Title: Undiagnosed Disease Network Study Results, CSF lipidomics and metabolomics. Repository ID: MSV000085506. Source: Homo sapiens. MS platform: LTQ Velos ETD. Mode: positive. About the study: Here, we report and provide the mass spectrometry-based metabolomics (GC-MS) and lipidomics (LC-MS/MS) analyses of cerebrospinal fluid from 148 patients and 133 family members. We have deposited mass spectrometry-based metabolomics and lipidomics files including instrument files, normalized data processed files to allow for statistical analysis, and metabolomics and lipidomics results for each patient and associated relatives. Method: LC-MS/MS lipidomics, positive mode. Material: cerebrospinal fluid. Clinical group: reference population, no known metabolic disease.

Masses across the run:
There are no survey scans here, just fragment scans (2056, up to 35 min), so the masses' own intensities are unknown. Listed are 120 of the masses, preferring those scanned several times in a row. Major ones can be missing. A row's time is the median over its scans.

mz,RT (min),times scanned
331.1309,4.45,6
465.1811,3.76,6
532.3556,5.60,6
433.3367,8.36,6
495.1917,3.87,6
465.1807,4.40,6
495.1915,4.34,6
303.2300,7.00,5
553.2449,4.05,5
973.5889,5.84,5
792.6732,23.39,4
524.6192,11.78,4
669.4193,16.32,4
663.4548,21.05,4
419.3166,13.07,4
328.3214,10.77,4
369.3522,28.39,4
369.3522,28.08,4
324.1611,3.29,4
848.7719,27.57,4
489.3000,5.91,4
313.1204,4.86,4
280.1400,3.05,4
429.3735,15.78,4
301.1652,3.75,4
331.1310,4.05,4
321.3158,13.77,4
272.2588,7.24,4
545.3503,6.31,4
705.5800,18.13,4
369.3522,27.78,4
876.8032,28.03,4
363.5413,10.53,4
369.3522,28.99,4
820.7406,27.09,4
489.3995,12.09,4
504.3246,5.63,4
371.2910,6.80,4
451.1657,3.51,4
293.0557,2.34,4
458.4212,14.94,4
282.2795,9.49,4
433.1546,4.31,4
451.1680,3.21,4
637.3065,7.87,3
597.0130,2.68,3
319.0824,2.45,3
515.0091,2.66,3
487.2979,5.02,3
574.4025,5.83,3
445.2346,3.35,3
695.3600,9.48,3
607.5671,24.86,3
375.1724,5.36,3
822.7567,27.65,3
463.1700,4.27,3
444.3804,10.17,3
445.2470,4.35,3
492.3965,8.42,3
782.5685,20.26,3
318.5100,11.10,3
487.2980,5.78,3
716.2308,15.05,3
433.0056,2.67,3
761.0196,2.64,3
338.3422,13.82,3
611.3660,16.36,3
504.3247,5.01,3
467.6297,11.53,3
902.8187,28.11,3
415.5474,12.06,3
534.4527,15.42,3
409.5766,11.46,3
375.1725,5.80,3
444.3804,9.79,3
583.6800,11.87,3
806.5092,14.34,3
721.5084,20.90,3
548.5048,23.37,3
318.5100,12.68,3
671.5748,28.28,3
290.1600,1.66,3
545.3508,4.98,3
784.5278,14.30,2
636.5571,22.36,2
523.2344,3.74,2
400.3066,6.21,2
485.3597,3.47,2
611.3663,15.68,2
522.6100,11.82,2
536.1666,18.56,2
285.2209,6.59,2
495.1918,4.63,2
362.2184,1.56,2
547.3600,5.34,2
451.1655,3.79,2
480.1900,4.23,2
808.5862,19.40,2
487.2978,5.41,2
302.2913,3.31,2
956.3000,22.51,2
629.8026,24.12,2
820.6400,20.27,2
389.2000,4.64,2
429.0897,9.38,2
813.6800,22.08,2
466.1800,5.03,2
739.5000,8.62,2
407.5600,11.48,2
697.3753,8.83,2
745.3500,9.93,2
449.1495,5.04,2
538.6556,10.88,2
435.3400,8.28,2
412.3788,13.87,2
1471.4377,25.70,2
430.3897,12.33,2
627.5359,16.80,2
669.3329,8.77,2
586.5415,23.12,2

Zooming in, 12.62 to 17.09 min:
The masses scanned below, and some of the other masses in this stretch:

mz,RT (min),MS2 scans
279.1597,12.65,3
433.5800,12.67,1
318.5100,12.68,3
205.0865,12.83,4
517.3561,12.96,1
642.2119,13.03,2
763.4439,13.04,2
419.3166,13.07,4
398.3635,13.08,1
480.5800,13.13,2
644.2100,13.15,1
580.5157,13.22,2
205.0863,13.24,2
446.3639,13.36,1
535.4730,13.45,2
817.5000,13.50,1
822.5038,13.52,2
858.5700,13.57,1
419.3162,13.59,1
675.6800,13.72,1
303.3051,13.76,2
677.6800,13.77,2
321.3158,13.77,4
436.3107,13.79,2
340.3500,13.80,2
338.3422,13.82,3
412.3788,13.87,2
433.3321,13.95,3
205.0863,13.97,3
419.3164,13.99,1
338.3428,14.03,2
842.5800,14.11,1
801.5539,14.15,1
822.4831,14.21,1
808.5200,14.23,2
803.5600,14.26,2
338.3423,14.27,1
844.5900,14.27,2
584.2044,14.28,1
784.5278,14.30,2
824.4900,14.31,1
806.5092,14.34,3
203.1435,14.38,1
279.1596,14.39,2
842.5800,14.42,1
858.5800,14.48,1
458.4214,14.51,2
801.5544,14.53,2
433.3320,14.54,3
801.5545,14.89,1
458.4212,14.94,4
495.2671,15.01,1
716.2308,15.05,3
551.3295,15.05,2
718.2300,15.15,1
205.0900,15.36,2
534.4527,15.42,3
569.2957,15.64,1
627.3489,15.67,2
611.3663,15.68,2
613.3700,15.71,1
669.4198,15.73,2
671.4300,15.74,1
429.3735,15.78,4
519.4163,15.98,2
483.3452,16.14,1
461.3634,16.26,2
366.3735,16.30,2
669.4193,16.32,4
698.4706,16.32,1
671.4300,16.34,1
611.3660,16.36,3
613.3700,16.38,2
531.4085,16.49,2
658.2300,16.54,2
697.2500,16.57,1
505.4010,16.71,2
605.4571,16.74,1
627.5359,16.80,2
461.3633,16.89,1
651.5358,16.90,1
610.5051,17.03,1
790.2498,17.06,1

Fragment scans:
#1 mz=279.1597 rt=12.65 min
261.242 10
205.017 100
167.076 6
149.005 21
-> The ion is C16H23O4+. This scan alone may not settle the call. Much of the strong signal is not assigned to this ion.

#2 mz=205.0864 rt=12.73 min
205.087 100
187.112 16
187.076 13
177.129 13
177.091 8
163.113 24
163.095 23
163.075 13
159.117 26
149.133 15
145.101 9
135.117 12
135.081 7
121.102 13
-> Ion formula probably C12H13O3+. This scan alone may not settle the call.

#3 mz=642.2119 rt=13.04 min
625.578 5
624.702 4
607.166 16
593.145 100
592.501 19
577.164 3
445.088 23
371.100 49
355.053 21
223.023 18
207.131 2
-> Likely siloxane background ion. This scan alone may not settle the call. Confidence 0.93.

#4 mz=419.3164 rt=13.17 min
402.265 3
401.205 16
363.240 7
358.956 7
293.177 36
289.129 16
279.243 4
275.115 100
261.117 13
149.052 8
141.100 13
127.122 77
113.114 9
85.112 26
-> Ion formula probably C26H43O4+. Much of the strong signal is not assigned to this ion.

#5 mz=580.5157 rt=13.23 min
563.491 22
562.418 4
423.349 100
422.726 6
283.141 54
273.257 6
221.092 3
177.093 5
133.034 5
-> Ion formula probably C32H70NO7+. This scan alone may not settle the call. Much of the strong signal is not assigned to this ion.

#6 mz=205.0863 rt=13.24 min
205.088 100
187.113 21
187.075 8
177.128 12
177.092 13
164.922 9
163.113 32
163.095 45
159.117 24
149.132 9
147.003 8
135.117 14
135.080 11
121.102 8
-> Ion formula probably C12H13O3+. This scan alone may not settle the call.

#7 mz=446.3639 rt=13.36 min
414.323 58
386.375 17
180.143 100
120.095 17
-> Ion formula probably C28H48NO3+. Much of the strong signal is not assigned to this ion.

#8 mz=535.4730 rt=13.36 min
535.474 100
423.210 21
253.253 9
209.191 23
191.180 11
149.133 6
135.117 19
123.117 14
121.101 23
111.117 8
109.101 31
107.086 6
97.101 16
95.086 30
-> Ion formula probably C34H63O4+.
Fragment ions: 95.086: C7H11+; 97.101: C7H13+; 107.086: C8H11+; 109.101: C8H13+; 111.117: C8H15+; 121.101: C9H13+; 123.117: C9H15+; 135.117: C10H15+; 149.133: C11H17+; 191.180: C14H23+; 209.191: C14H25O+; 253.253: C17H33O+; 535.474: C34H63O4+ precursor

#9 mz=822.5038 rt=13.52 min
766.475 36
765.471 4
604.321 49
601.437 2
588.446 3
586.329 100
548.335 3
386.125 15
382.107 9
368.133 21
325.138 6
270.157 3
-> Ion C48H69N3NaO7+, likely [M+Na]+ of C48H69N3O7; structure open. This scan alone may not settle the call. Confidence 0.83.
Fragment ions: 325.138: C13H22N2NaO6+; 368.133: C27H16N2+•; 382.107: C22H17NNaO4+; 386.125: C20H20NO7+
Chance of each structure for C48H69N3O7 [M+Na]+: CC(C)(C)c1cc(Cn2c(=O)n(Cc3cc(C(C)(C)C)c(O)c(C(C)(C)C)c3)c(=O)n(Cc3cc(C(C)(C)C)c(O)c(C(C)(C)CO)c3)c2=O)cc(C(C)(C)C)c1O (in silico), p=0.05; CC(C)(C)c1cc(Cn2c(=O)n(Cc3cc(C(C)(C)C)c(O)c(C(C)(C)C)c3)c(=O)n(C(O)c3cc(C(C)(C)C)c(O)c(C(C)(C)C)c3)c2=O)cc(C(C)(C)C)c1O (in silico), p=0.03; CC(C)(C)c1cc(Cn2c(=O)n(Cc3cc(C(C)(C)C)c(O)c(C(C)(C)C)c3)c(=O)n(Cc3cc(C(C)(C)C)c(O)c(C(C)(C)C)c3O)c2=O)cc(C(C)(C)C)c1O (in silico), p=0.03; none of these, p=0.89

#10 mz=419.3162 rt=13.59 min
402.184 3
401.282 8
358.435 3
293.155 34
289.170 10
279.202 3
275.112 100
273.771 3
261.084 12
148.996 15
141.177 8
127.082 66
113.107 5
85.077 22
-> Ion formula probably C26H43O4+. This scan alone may not settle the call. Much of the strong signal is not assigned to this ion.

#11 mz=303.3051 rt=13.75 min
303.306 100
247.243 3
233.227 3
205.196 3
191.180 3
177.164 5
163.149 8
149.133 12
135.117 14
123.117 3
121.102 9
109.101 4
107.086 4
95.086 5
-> The ion is C22H39+. Confidence 1.00.
Fragment ions: 95.086: C7H11+; 107.086: C8H11+; 109.101: C8H13+; 121.102: C9H13+; 123.117: C9H15+; 135.117: C10H15+; 149.133: C11H17+; 163.149: C12H19+; 177.164: C13H21+; 191.180: C14H23+; 205.196: C15H25+; 233.227: C17H29+; 247.243: C18H31+; 303.306: C22H39+ precursor

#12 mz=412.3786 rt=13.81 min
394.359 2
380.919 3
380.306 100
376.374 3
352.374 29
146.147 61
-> Ion formula probably C25H50NO3+. This scan alone may not settle the call. Much of the strong signal is not assigned to this ion.

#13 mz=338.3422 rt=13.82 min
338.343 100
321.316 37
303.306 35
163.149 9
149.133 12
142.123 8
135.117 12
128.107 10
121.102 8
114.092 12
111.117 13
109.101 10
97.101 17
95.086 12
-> C22H43NO, seen as [M+H]+: FA 22:1 amide.
Fragment ions: 97.101: C7H13+; 109.101: C8H13+; 111.117: C8H15+; 114.092: C6H12NO+; 121.102: C9H13+; 128.107: C7H14NO+; 135.117: C10H15+; 142.123: C8H16NO+; 149.133: C11H17+; 163.149: C12H19+; 303.306: C22H39+; 321.316: C22H41O+; 338.343: C22H44NO+ precursor

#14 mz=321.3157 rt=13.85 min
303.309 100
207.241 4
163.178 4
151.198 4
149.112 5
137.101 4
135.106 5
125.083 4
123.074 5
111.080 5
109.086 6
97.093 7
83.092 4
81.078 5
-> Appears at about the same time as scan 13, and the two masses fit one molecule, C22H43NO, as [M+H]+ there and [M+H-NH3]+ here. The ion is then C22H41O+.

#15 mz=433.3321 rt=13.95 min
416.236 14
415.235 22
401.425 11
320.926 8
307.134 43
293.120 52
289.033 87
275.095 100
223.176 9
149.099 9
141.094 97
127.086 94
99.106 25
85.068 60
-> Ion formula probably C27H45O4+. This scan alone may not settle the call. Much of the strong signal is not assigned to this ion.

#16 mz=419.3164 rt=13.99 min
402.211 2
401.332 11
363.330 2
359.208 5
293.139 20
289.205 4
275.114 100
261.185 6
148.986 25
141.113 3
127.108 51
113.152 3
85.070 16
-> Ion formula probably C26H43O4+. This scan alone may not settle the call. Much of the strong signal is not assigned to this ion.

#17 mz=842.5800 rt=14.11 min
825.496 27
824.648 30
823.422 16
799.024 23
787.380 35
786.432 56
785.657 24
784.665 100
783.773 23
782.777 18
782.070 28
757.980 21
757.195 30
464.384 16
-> Ion formula probably C50H76N5O6+. This ion alone may not settle the call.

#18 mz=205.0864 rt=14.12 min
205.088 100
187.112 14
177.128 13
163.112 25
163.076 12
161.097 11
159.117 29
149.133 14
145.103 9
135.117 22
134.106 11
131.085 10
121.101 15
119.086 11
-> Ion formula probably C12H13O3+. This scan alone may not settle the call.

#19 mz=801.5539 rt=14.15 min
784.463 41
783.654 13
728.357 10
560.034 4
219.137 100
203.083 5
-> Tentatively Irganox 3114, CC(C)(C)c1cc(Cn2c(=O)n(Cc3cc(C(C)(C)C)c(O)c(C(C)(C)C)c3)c(=O)n(Cc3cc(C(C)(C)C)c(O)c(C(C)(C)C)c3)c2=O)cc(C(C)(C)C)c1O (C48H69N3O6, [M+NH4]+). Confidence 0.62. Likely class: Benzene and substituted derivatives. This scan alone may not settle the call.
Fragment ions: 219.137: C12H17N3O+•
Chance of each structure for C48H69N3O6 [M+NH4]+: Irganox 3114, CC(C)(C)c1cc(Cn2c(=O)n(Cc3cc(C(C)(C)C)c(O)c(C(C)(C)C)c3)c(=O)n(Cc3cc(C(C)(C)C)c(O)c(C(C)(C)C)c3)c2=O)cc(C(C)(C)C)c1O, p=0.62; none of these, p=0.38

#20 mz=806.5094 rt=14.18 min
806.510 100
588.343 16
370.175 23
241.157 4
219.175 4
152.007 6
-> Tentatively CC(C)Cc1cc(Cn2c(=O)n(Cc3cc(CC(C)C)c(O)c(C(C)(C)C)c3)c(=O)n(Cc3cc(CC(C)C)c(O)c(C(C)(C)C)c3)c2=O)cc(C(C)(C)C)c1O or a related isomer (C48H69N3O6, [M+Na]+). Confidence 0.51. Likely class: Benzene and substituted derivatives.
Fragment ions: 152.007: C3H3N3NaO3+; 219.175: C15H23O+; 241.157: C15H22NaO+; 370.175: C18H25N3NaO4+; 806.510: C48H69N3NaO6+ precursor

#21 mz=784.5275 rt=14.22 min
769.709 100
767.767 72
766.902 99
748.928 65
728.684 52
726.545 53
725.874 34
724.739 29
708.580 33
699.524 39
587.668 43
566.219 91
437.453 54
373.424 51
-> Appears at about the same time as scan 20, and together they fit one molecule, C48H69N3O6, as [M+Na]+ there and [M+H]+ here. So this ion is probably C48H70N3O6+.

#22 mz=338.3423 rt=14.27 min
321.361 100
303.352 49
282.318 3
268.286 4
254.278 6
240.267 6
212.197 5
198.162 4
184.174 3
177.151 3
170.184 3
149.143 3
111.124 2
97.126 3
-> Ion formula probably C22H44NO+. This scan alone may not settle the call.

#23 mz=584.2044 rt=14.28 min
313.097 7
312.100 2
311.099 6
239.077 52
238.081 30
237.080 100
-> Ranked ion formulas (unconfirmed): C27H35N3NaO8S+, score 0.38.

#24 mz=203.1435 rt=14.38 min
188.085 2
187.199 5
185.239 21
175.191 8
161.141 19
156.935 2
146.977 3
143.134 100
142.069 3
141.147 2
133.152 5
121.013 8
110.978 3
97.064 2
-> Ion formula probably C14H19O+. This scan alone may not settle the call.

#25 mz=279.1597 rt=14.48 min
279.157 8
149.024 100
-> Ion C16H23O4+, likely [M+H]+ of C16H22O4; structure open. Confidence 0.91. Likely class: Benzene and substituted derivatives. This scan alone may not settle the call.
Fragment ions: 149.024: C8H5O3+; 279.157: C16H23O4+ precursor

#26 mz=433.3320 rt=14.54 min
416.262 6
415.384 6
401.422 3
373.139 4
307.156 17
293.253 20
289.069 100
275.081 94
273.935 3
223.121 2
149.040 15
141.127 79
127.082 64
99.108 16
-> Ion formula probably C27H45O4+. Much of the strong signal is not assigned to this ion.

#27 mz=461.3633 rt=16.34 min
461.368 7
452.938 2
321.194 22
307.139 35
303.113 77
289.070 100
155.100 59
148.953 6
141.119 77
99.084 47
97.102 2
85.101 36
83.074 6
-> The ion is C29H49O4+. This scan alone may not settle the call. Much of the strong signal is not assigned to this ion.

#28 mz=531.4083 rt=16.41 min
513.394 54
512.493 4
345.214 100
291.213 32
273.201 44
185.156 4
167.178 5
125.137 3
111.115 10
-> Ion formula probably C30H59O5S+. This scan alone may not settle the call. Much of the strong signal is not assigned to this ion.

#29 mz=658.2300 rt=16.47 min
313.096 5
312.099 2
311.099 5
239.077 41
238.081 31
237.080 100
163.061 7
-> Ranked ion formulas (unconfirmed): C34H38ClN3NaO7+, score 0.10. By mass alone: 163.061 C6H11O5+.

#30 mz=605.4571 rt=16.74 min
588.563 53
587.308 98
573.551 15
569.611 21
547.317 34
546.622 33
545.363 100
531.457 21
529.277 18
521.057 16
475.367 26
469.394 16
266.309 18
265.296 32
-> Ion formula probably C40H61O4+. This scan alone may not settle the call.

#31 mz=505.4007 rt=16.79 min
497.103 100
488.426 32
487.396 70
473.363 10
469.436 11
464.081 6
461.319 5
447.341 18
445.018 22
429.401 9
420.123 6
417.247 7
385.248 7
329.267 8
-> Ion formula probably C30H53N2O4+. This scan alone may not settle the call.

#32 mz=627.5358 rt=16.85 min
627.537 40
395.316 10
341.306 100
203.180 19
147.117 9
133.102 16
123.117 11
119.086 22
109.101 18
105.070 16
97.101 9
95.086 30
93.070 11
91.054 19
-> The ion is C41H71O4+. Confidence 0.96. Likely class: Glycerolipids.
Fragment ions: 91.054: C7H7+; 93.070: C7H9+; 95.086: C7H11+; 97.101: C7H13+; 105.070: C8H9+; 109.101: C8H13+; 119.086: C9H11+; 123.117: C9H15+; 133.102: C10H13+; 147.117: C11H15+; 203.180: C15H23+; 341.306: C21H41O3+; 395.316: C24H43O4+; 627.537: C41H71O4+ precursor

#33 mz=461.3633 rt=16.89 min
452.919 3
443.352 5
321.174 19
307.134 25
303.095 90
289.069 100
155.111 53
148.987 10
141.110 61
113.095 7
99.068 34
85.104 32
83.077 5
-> The ion is C29H49O4+. This scan alone may not settle the call. Much of the strong signal is not assigned to this ion.

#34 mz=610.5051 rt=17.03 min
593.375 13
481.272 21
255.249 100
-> Ion formula probably C36H68NO6+. This scan alone may not settle the call. Much of the strong signal is not assigned to this ion.

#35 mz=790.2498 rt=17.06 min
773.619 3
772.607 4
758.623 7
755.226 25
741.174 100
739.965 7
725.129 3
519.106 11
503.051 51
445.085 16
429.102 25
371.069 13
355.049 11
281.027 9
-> Likely siloxane background ion. This scan alone may not settle the call. Confidence 0.93.

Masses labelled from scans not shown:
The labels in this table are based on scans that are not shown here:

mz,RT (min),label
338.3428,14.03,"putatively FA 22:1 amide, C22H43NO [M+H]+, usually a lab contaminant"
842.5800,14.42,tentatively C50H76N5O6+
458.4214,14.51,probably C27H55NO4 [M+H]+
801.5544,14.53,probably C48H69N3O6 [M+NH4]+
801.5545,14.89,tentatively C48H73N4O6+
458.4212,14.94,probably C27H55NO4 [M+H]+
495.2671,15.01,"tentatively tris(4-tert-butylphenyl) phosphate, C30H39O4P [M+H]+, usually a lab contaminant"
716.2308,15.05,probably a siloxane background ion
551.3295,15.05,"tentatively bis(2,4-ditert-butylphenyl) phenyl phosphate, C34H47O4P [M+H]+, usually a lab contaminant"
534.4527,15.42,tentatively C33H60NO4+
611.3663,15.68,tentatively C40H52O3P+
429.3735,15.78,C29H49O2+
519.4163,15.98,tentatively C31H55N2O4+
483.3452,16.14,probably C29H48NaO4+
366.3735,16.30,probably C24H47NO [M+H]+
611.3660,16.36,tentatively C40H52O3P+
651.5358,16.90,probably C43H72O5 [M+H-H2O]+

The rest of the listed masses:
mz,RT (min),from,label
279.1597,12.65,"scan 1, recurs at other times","probably C16H23O4+ (the spectrum may be mixed) (perhaps background, or a peak's tail)"
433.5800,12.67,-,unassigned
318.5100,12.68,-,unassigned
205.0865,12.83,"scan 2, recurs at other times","tentatively C12H13O3+ (perhaps background, or a peak's tail)"
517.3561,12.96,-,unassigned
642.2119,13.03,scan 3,probably a siloxane background ion
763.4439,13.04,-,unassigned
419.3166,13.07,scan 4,tentatively C26H43O4+ (the spectrum may be mixed)
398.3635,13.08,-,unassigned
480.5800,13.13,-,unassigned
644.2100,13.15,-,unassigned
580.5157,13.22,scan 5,tentatively C32H70NO7+ (the spectrum may be mixed)
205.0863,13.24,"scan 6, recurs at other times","tentatively C12H13O3+ (perhaps background, or a peak's tail)"
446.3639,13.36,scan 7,tentatively C28H48NO3+ (the spectrum may be mixed)
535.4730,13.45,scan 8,tentatively C34H63O4+
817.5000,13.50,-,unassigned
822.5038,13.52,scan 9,probably C48H69N3O7 [M+Na]+
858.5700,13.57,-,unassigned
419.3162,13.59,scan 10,tentatively C26H43O4+ (the spectrum may be mixed)
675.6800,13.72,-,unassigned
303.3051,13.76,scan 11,C22H39+
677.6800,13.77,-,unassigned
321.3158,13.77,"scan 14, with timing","probably [M+H-NH3]+ of the molecule that gives 338.3422 (putatively FA 22:1 amide), usually a lab contaminant"
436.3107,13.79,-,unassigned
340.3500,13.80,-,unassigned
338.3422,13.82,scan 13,"putatively FA 22:1 amide, C22H43NO [M+H]+, usually a lab contaminant"
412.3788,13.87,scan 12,tentatively C25H50NO3+ (the spectrum may be mixed)
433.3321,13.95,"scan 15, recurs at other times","tentatively C27H45O4+ (the spectrum may be mixed) (perhaps background, or a peak's tail)"
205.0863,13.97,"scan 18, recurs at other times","tentatively C12H13O3+ (perhaps background, or a peak's tail)"
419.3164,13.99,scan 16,tentatively C26H43O4+ (the spectrum may be mixed)
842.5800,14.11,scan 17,tentatively C50H76N5O6+
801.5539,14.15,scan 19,"tentatively Irganox 3114, C48H69N3O6 [M+NH4]+, usually a lab contaminant"
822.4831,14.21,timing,"probably [M+K]+ of the molecule that gives 801.5539 (tentatively Irganox 3114), usually a lab contaminant"
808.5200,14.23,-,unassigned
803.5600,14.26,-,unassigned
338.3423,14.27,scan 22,tentatively C22H44NO+
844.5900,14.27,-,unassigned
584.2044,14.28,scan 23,unassigned
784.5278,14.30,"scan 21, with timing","probably [M+H]+ of the molecule that gives 806.5092 (C48H69N3O6), usually a lab contaminant"
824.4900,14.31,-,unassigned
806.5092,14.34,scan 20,"tentatively CC(C)Cc1cc(Cn2c(=O)n(Cc3cc(CC(C)C)c(O)c(C(C)(C)C)c3)c(=O)n(Cc3cc(CC(C)C)c(O)c(C(C)(C)C)c3)c2=O)cc(C(C)(C)C)c1O or an isomer, C48H69N3O6 [M+Na]+, usually a lab contaminant"
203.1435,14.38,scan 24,tentatively C14H19O+
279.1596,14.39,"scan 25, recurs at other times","probably C16H22O4 [M+H]+ (perhaps background, or a peak's tail)"
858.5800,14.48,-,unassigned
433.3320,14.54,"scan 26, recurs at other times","tentatively C27H45O4+ (the spectrum may be mixed) (perhaps background, or a peak's tail)"
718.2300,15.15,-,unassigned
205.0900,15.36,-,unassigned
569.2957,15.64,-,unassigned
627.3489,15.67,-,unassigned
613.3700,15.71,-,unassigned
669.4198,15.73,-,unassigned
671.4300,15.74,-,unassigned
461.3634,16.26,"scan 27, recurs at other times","probably C29H49O4+ (the spectrum may be mixed) (perhaps background, or a peak's tail)"
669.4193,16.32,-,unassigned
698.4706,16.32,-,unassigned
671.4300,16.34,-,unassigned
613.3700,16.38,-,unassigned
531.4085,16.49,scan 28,tentatively C30H59O5S+ (the spectrum may be mixed)
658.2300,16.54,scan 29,unassigned
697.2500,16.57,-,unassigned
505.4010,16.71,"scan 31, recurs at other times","tentatively C30H53N2O4+ (perhaps background, or a peak's tail)"
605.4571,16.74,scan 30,tentatively C40H61O4+
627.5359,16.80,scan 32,C41H71O4+
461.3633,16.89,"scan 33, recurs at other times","probably C29H49O4+ (the spectrum may be mixed) (perhaps background, or a peak's tail)"
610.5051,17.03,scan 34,tentatively C36H68NO6+ (the spectrum may be mixed)
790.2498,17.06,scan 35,probably a siloxane background ion

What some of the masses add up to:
- At 13.82 min, 2 masses probably come from one molecule, putatively FA 22:1 amide (C22H43NO), usually a lab contaminant: 338.3422 [M+H]+ and 321.3158 [M+H-NH3]+.
- At 14.15 min, 2 masses probably come from one molecule, tentatively Irganox 3114 (C48H69N3O6), usually a lab contaminant: 801.5539 [M+NH4]+ and 822.4831 [M+K]+.
- At 14.34 min, 2 masses probably come from one molecule, tentatively CC(C)Cc1cc(Cn2c(=O)n(Cc3cc(CC(C)C)c(O)c(C(C)(C)C)c3)c(=O)n(Cc3cc(CC(C)C)c(O)c(C(C)(C)C)c3)c2=O)cc(C(C)(C)C)c1O or an isomer (C48H69N3O6), usually a lab contaminant: 806.5092 [M+Na]+ and 784.5278 [M+H]+.